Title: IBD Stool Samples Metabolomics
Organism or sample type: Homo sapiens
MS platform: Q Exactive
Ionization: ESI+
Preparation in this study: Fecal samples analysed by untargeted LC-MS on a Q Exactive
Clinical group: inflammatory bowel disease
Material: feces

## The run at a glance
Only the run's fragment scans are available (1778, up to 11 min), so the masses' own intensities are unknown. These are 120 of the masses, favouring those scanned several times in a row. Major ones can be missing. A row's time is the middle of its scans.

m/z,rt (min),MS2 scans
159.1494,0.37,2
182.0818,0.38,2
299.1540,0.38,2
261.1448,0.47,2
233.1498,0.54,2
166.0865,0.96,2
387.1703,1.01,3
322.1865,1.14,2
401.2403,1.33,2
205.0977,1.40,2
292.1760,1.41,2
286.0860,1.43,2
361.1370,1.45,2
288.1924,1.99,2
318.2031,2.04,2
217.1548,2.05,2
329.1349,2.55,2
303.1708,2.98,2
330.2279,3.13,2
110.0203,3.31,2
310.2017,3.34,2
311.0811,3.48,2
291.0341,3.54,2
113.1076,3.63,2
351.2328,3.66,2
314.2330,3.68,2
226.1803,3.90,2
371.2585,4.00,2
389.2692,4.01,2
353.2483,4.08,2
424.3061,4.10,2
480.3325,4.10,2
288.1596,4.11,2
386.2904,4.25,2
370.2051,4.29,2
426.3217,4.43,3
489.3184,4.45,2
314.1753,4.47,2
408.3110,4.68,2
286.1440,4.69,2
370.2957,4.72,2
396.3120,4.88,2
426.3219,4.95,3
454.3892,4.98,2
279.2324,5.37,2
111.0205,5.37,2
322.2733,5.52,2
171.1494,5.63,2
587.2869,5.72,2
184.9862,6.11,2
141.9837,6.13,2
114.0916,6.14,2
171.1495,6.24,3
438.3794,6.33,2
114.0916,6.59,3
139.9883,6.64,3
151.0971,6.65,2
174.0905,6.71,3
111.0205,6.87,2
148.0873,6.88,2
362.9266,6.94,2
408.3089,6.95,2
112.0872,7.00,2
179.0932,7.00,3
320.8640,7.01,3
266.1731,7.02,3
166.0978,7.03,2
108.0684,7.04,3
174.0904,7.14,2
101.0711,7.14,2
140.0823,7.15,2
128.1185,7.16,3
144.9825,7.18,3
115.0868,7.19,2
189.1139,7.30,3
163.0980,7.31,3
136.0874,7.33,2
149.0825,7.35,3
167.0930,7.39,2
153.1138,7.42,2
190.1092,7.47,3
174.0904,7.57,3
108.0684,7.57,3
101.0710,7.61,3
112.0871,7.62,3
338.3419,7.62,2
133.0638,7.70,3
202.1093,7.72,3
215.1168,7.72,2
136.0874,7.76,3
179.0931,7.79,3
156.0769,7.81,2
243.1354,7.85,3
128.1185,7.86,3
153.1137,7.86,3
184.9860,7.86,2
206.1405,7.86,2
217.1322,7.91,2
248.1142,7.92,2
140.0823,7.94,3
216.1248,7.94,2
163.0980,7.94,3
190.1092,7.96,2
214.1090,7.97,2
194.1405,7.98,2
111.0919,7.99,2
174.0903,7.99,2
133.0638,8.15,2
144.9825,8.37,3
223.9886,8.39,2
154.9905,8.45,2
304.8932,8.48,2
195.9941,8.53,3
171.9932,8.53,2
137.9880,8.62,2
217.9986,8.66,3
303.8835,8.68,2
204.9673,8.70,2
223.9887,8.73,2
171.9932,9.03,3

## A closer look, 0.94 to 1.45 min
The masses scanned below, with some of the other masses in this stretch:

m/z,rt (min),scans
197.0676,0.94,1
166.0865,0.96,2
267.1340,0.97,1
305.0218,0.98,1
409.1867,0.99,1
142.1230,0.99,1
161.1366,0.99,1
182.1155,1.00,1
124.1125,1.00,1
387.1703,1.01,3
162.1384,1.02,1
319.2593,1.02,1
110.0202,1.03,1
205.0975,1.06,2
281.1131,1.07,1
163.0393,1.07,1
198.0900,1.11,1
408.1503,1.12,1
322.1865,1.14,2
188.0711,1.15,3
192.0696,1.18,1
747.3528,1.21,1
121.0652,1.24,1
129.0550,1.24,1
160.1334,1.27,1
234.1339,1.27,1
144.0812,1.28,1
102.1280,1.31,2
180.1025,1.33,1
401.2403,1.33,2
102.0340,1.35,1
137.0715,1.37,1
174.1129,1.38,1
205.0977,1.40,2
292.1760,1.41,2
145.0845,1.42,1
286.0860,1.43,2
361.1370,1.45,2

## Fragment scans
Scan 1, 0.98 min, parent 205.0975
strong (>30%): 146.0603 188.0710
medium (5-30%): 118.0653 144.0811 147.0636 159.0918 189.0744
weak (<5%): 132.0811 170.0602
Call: Level 2: Tryptophan | C11H12N2O2 | [M+H]+ | NC(Cc1c[nH]c2ccccc12)C(=O)O Alternative with the same formula: O=C(O)CNCc1c[nH]c2ccccc12.
Peaks: 188.0710 = C11H10NO2+ | 170.0602 = C11H8NO+ | 159.0918 = C10H11N2+ | 146.0603 = C9H8NO+ | 144.0811 = C10H10N+ | 132.0811 = C9H10N+ | 118.0653 = C8H8N+

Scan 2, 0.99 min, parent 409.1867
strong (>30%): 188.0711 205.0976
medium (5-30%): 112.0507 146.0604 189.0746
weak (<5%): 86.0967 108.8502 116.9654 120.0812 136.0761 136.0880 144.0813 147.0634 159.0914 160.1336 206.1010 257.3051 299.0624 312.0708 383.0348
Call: Elutes with scan 1, and the two masses fit one molecule, C11H12N2O2, as [M+H]+ there and [2M+H]+ here. That would make the ion C22H25N4O4+.
Peaks: 205.0976 = C11H13N2O2+ | 188.0711 = C11H10NO2+ | 160.1336 = C8H18NO2+ | 146.0604 = C9H8NO+ | 136.0761 = C8H10NO+ | 120.0812 = C8H10N+ | 112.0507 = C4H6N3O+

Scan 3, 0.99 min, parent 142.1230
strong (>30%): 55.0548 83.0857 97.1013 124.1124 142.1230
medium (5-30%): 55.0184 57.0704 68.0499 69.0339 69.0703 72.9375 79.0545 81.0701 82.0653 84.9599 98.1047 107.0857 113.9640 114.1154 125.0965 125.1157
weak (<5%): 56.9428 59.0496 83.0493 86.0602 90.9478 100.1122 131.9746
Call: Ion formula C8H16NO+; adduct and structure open. (p = 1.00). Likely class: Carboxylic acids and derivatives.
Peaks: 142.1230 = C8H16NO+ precursor | 125.0965 = C8H13O+ | 124.1124 = C8H14N+ | 107.0857 = C8H11+ | 100.1122 = C6H14N+ | 97.1013 = C7H13+ | 86.0602 = C4H8NO+ | 83.0857 = C6H11+ | 83.0493 = C5H7O+ | 82.0653 = C5H8N+ | 81.0701 = C6H9+ | 79.0545 = C6H7+ | 69.0703 = C5H9+ | 69.0339 = C4H5O+ | 68.0499 = C4H6N+ | 59.0496 = C3H7O+ | 57.0704 = C4H9+ | 55.0548 = C4H7+ | 55.0184 = C3H3O+

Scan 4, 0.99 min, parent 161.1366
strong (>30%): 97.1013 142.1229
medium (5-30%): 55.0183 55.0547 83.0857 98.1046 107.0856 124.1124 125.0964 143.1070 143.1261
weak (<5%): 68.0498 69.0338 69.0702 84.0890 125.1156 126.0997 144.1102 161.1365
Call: No confident formula. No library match.

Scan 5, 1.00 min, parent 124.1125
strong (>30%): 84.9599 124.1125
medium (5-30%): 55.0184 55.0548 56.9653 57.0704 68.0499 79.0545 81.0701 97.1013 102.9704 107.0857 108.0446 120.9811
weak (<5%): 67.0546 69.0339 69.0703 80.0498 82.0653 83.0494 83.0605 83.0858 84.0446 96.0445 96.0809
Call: Best ion formula, uncertain: C8H14N+. This ion alone may not settle the call.

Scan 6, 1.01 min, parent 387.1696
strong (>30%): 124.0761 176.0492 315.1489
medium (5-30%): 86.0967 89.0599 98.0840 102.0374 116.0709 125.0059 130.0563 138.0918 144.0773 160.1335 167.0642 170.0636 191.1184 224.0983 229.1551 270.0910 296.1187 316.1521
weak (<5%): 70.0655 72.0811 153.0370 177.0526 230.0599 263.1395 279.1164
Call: By mass alone: 160.1335 C8H18NO2+, 144.0773 C5H10N3O2+, 138.0918 C8H12NO+, 124.0761 C7H10NO+, 116.0709 C5H10NO2+, 89.0599 C4H9O2+, 86.0967 C5H12N+. No confident formula. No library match.

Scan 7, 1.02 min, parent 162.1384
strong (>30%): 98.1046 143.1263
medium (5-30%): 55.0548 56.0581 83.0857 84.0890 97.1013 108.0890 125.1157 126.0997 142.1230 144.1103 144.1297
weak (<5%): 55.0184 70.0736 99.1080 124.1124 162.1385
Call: By mass alone: 97.1013 C7H13+, 83.0857 C6H11+. No confident formula. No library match.

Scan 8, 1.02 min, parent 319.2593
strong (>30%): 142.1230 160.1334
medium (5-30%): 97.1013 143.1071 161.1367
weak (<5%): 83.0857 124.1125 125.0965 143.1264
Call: Ion formula C16H35N2O4+; adduct and structure open. (p = 1.00).
Peaks: 160.1334 = C8H18NO2+ | 143.1071 = C8H15O2+ | 142.1230 = C8H16NO+ | 97.1013 = C7H13+

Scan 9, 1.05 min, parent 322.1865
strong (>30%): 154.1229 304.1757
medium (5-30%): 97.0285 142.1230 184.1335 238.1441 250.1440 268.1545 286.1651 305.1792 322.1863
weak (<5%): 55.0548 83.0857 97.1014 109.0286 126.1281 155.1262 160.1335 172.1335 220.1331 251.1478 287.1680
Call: Likely formula C14H27NO7 ([M+H]+, ion C14H28NO7+). (p = 0.99).
Peaks: 322.1863 = C14H28NO7+ precursor | 304.1757 = C14H26NO6+ | 286.1651 = C14H24NO5+ | 268.1545 = C14H22NO4+ | 250.1440 = C14H20NO3+ | 238.1441 = C13H20NO3+ | 184.1335 = C10H18NO2+ | 160.1335 = C8H18NO2+ | 154.1229 = C9H16NO+ | 142.1230 = C8H16NO+ | 109.0286 = C6H5O2+ | 97.0285 = C5H5O2+

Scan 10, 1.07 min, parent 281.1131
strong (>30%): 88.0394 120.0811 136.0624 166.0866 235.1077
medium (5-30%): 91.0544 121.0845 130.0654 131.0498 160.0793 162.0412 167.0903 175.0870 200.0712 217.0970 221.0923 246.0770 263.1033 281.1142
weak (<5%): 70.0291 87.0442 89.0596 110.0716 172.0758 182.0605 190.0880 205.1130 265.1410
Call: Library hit: Asp-Phe; C13H16N2O5; [M+H]+; NC(CC(=O)O)C(O)=NC(Cc1ccccc1)C(=O)O.
Peaks: 281.1142 = C13H17N2O5+ precursor | 263.1033 = C13H15N2O4+ | 246.0770 = C13H12NO4+ | 235.1077 = C12H15N2O3+ | 221.0923 = C11H13N2O3+ from *C(N)C(O)=NC(Cc1ccccc1)C(=O)O | 217.0970 = C12H13N2O2+ | 200.0712 = C12H10NO2+ | 182.0605 = C12H8NO+ | 175.0870 = C10H11N2O+ | 172.0758 = C11H10NO+ | 166.0866 = C9H12NO2+ | 131.0498 = C9H7O+ | 130.0654 = C9H8N+ | 120.0811 = C8H10N+ phenylalanine immonium | 91.0544 = C7H7+ benzyl/tropylium | 88.0394 = C3H6NO2+ | 70.0291 = C3H4NO+

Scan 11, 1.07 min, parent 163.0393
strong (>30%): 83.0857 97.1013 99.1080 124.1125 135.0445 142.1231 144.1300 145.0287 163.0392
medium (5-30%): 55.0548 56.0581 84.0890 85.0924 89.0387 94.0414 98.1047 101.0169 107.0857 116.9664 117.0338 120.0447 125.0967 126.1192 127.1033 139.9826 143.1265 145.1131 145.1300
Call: Best ion formula, uncertain: C9H7O3+. Much of the strong signal is not assigned to this ion.

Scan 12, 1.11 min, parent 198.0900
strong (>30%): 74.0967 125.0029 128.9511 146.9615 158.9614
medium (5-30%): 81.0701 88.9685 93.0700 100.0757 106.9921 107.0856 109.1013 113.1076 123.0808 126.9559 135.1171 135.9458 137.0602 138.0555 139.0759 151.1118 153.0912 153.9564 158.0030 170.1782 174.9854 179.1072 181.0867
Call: By mass alone: 139.0759 C8H11O2+, 137.0602 C8H9O2+, 123.0808 C8H11O+, 107.0856 C8H11+, 93.0700 C7H9+, 81.0701 C6H9+, 74.0967 C4H12N+. No confident formula. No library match.

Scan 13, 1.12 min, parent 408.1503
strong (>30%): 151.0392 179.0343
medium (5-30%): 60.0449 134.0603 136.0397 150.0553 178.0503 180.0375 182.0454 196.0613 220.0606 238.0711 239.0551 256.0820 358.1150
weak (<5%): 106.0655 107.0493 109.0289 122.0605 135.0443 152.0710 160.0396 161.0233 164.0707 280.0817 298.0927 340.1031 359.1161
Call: Ion formula C16H26NO11+; adduct and structure open. (p = 0.99).
Peaks: 358.1150 = C15H20NO9+ | 298.0927 = C13H16NO7+ | 280.0817 = C13H14NO6+ | 256.0820 = C11H14NO6+ | 220.0606 = C11H10NO4+ | 196.0613 = C9H10NO4+ | 182.0454 = C8H8NO4+ | 179.0343 = C9H7O4+ | 178.0503 = C9H8NO3+ | 161.0233 = C9H5O3+ | 160.0396 = C9H6NO2+ | 152.0710 = C8H10NO2+ | 151.0392 = C8H7O3+ | 150.0553 = C8H8NO2+ | 136.0397 = C7H6NO2+ | 135.0443 = C8H7O2+ | 134.0603 = C8H8NO+ | 122.0605 = C7H8NO+ | 106.0655 = C7H8N+ | 60.0449 = C2H6NO+

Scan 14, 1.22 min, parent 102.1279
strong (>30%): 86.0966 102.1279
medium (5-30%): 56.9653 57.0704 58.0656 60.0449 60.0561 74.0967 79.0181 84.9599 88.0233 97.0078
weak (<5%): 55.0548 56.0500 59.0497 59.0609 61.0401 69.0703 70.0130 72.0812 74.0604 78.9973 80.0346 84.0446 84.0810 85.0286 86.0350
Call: Likely formula C6H15N ([M+H]+, ion C6H16N+). (p = 0.95).
Possible structures for C6H15N [M+H]+ (probability): Triethylamine, CCN(CC)CC (0.41) | N,N-dimethylbutylamine, CCCCN(C)C (0.06) | hexylamine, CCCCCCN (0.04) | none of these (0.49)
Peaks: 102.1279 = C6H16N+ precursor | 86.0966 = C5H12N+ | 74.0967 = C4H12N+ | 58.0656 = C3H8N+ | 57.0704 = C4H9+ | 55.0548 = C4H7+

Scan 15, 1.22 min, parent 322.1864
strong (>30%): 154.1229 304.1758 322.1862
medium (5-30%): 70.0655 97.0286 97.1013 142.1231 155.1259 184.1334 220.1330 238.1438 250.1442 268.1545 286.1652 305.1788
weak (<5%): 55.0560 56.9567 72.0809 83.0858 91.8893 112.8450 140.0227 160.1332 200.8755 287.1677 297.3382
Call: Likely formula C14H27NO7 ([M+H]+, ion C14H28NO7+). (p = 0.97).
Peaks: 322.1862 = C14H28NO7+ precursor | 304.1758 = C14H26NO6+ | 286.1652 = C14H24NO5+ | 268.1545 = C14H22NO4+ | 250.1442 = C14H20NO3+ | 238.1438 = C13H20NO3+ | 220.1330 = C13H18NO2+ | 184.1334 = C10H18NO2+ | 160.1332 = C8H18NO2+ | 154.1229 = C9H16NO+ | 142.1231 = C8H16NO+ | 97.1013 = C7H13+ | 97.0286 = C5H5O2+ | 83.0858 = C6H11+ | 70.0655 = C4H8N+

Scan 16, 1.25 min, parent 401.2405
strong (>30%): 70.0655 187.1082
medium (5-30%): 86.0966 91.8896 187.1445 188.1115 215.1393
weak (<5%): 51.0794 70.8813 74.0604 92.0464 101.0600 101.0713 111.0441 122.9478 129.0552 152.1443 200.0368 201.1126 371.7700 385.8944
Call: Likely formula C18H32N4O6 ([M+H]+, ion C18H33N4O6+). (p = 0.98). Likely class: Polypeptides.
Possible structures for C18H32N4O6 [M+H]+ (probability): CCC(C)C(NC(=O)C(N)C(C)O)C(=O)N1CCCC1C(=O)NC(C)C(=O)O (in silico) (0.08) | CC(C)CC(NC(=O)C(N)C(C)O)C(=O)N1CCCC1C(=O)NC(C)C(=O)O (in silico) (0.06) | none of these (0.86)
Peaks: 215.1393 = C10H19N2O3+ | 187.1445 = C9H19N2O2+ | 187.1082 = C8H15N2O3+ | 86.0966 = C5H12N+ | 70.0655 = C4H8N+

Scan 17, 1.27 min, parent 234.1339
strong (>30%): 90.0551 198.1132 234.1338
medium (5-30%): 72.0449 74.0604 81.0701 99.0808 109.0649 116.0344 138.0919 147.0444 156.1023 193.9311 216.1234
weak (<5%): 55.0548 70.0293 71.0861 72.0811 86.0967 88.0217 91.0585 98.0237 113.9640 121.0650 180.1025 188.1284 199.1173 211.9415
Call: Likely formula C10H19NO5 ([M+H]+, ion C10H20NO5+). (p = 0.96).
Possible structures for C10H19NO5 [M+H]+ (probability): CC(O)C(C)(C)C(O)C(=O)NCCC(=O)O (0.20) | CCC(C)(CO)C(O)C(=O)NCCC(=O)O (in silico) (0.10) | CC(C)(CCO)C(O)C(=O)NCCC(=O)O (0.03) | none of these (0.67)
Peaks: 234.1338 = C10H20NO5+ precursor | 216.1234 = C10H18NO4+ | 198.1132 = C10H16NO3+ | 156.1023 = C8H14NO2+ | 138.0919 = C8H12NO+ | 116.0344 = C4H6NO3+ | 109.0649 = C7H9O+ | 99.0808 = C6H11O+ | 98.0237 = C4H4NO2+ | 90.0551 = C3H8NO2+ | 86.0967 = C5H12N+ | 81.0701 = C6H9+ | 74.0604 = C3H8NO+ | 72.0449 = C3H6NO+

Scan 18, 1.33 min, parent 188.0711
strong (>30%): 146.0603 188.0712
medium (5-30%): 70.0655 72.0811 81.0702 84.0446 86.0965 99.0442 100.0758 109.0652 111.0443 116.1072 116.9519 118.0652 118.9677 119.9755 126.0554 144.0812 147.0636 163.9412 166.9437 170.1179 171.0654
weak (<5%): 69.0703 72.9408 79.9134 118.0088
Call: Ion formula C11H10NO2+; adduct and structure open. (p = 0.97).
Peaks: 188.0712 = C11H10NO2+ precursor | 146.0603 = C9H8NO+ | 144.0812 = C10H10N+ | 118.0652 = C8H8N+ | 111.0443 = C6H7O2+ | 99.0442 = C5H7O2+ | 84.0446 = C4H6NO+

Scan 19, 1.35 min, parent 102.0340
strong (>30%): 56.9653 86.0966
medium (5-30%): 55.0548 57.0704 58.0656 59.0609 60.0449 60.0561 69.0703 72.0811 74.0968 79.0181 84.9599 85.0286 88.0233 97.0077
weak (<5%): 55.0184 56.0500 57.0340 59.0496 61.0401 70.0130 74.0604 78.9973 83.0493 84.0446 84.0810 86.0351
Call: No confident formula. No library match.

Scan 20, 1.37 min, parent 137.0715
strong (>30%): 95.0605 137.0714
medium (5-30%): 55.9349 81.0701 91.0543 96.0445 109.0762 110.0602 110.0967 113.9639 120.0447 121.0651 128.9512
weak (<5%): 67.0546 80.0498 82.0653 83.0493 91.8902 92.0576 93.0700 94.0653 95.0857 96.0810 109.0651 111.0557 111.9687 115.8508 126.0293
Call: Ion formula C7H9N2O+; adduct and structure open. (p = 0.91).
Peaks: 137.0714 = C7H9N2O+ precursor | 120.0447 = C7H6NO+ | 111.0557 = C5H7N2O+ | 110.0602 = C6H8NO+ | 109.0762 = C6H9N2+ | 96.0445 = C5H6NO+ | 95.0605 = C5H7N2+ | 94.0653 = C6H8N+ | 83.0493 = C5H7O+ | 82.0653 = C5H8N+ | 81.0701 = C6H9+ | 80.0498 = C5H6N+ | 67.0546 = C5H7+

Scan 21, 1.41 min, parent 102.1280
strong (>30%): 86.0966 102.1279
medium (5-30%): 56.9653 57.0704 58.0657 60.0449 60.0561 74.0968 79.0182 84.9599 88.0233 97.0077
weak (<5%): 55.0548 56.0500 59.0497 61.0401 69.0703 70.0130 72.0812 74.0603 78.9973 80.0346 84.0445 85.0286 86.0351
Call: Likely formula C6H15N ([M+H]+, ion C6H16N+). (p = 0.95). Likely class: Organonitrogen compounds.
Possible structures for C6H15N [M+H]+ (probability): Triethylamine, CCN(CC)CC (0.41) | N,N-dimethylbutylamine, CCCCN(C)C (0.06) | hexylamine, CCCCCCN (0.04) | none of these (0.49)
Peaks: 102.1279 = C6H16N+ precursor | 86.0966 = C5H12N+ | 74.0968 = C4H12N+ | 72.0812 = C4H10N+ | 58.0657 = C3H8N+ | 57.0704 = C4H9+ | 55.0548 = C4H7+

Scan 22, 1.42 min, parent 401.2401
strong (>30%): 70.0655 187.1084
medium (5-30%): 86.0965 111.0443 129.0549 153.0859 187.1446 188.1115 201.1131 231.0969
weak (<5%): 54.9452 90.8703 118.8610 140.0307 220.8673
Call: Likely formula C18H32N4O6 ([M+H]+, ion C18H33N4O6+). (p = 0.96). Likely class: Polypeptides.
Possible structures for C18H32N4O6 [M+H]+ (probability): CCC(C)C(NC(=O)C(N)C(C)O)C(=O)N1CCCC1C(=O)NC(C)C(=O)O (in silico) (0.08) | CC(C)CC(NC(=O)C(N)C(C)O)C(=O)N1CCCC1C(=O)NC(C)C(=O)O (in silico) (0.06) | none of these (0.86)
Peaks: 187.1446 = C9H19N2O2+ | 187.1084 = C8H15N2O3+ | 129.0549 = C6H9O3+ | 111.0443 = C6H7O2+ | 86.0965 = C5H12N+ | 70.0655 = C4H8N+

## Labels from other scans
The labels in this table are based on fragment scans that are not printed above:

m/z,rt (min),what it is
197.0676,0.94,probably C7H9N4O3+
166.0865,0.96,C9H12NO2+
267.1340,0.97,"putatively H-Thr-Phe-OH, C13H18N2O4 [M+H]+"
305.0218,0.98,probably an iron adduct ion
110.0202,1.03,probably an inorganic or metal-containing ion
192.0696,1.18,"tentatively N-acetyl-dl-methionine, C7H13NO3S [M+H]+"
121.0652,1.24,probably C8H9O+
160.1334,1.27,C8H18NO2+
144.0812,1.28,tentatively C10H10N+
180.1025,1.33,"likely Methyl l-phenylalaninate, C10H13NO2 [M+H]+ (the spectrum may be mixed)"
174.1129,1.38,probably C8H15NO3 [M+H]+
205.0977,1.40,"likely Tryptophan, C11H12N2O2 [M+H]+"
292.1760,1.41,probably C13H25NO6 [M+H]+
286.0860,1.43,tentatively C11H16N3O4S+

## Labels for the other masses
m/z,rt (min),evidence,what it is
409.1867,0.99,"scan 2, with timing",probably [2M+H]+ of the molecule that gives 205.0975 (putatively Tryptophan or an isomer)
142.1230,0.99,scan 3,C8H16NO+
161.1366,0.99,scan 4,unlabelled
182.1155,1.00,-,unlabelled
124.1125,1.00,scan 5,tentatively C8H14N+
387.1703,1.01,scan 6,unlabelled
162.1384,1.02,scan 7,unlabelled
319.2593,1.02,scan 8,C16H35N2O4+
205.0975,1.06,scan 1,"putatively Tryptophan or an isomer, C11H12N2O2 [M+H]+"
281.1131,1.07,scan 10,"putatively Asp-Phe, C13H16N2O5 [M+H]+"
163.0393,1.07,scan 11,tentatively C9H7O3+ (the spectrum may be mixed)
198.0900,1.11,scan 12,unlabelled
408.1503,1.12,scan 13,C16H26NO11+
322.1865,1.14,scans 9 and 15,probably C14H27NO7 [M+H]+
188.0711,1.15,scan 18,C11H10NO2+
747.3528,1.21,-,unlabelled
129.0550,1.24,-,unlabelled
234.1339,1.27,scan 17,probably C10H19NO5 [M+H]+
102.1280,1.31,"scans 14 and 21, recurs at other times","probably C6H15N [M+H]+ (perhaps background, or a peak's tail)"
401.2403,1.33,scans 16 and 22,probably C18H32N4O6 [M+H]+
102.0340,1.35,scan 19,unlabelled
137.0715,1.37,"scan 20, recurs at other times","C7H9N2O+ (perhaps background, or a peak's tail)"
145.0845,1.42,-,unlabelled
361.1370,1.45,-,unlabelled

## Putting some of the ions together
- At 1.06 min, 2 masses probably come from one molecule, putatively Tryptophan or an isomer (C11H12N2O2): 205.0975 [M+H]+ and 409.1867 [2M+H]+.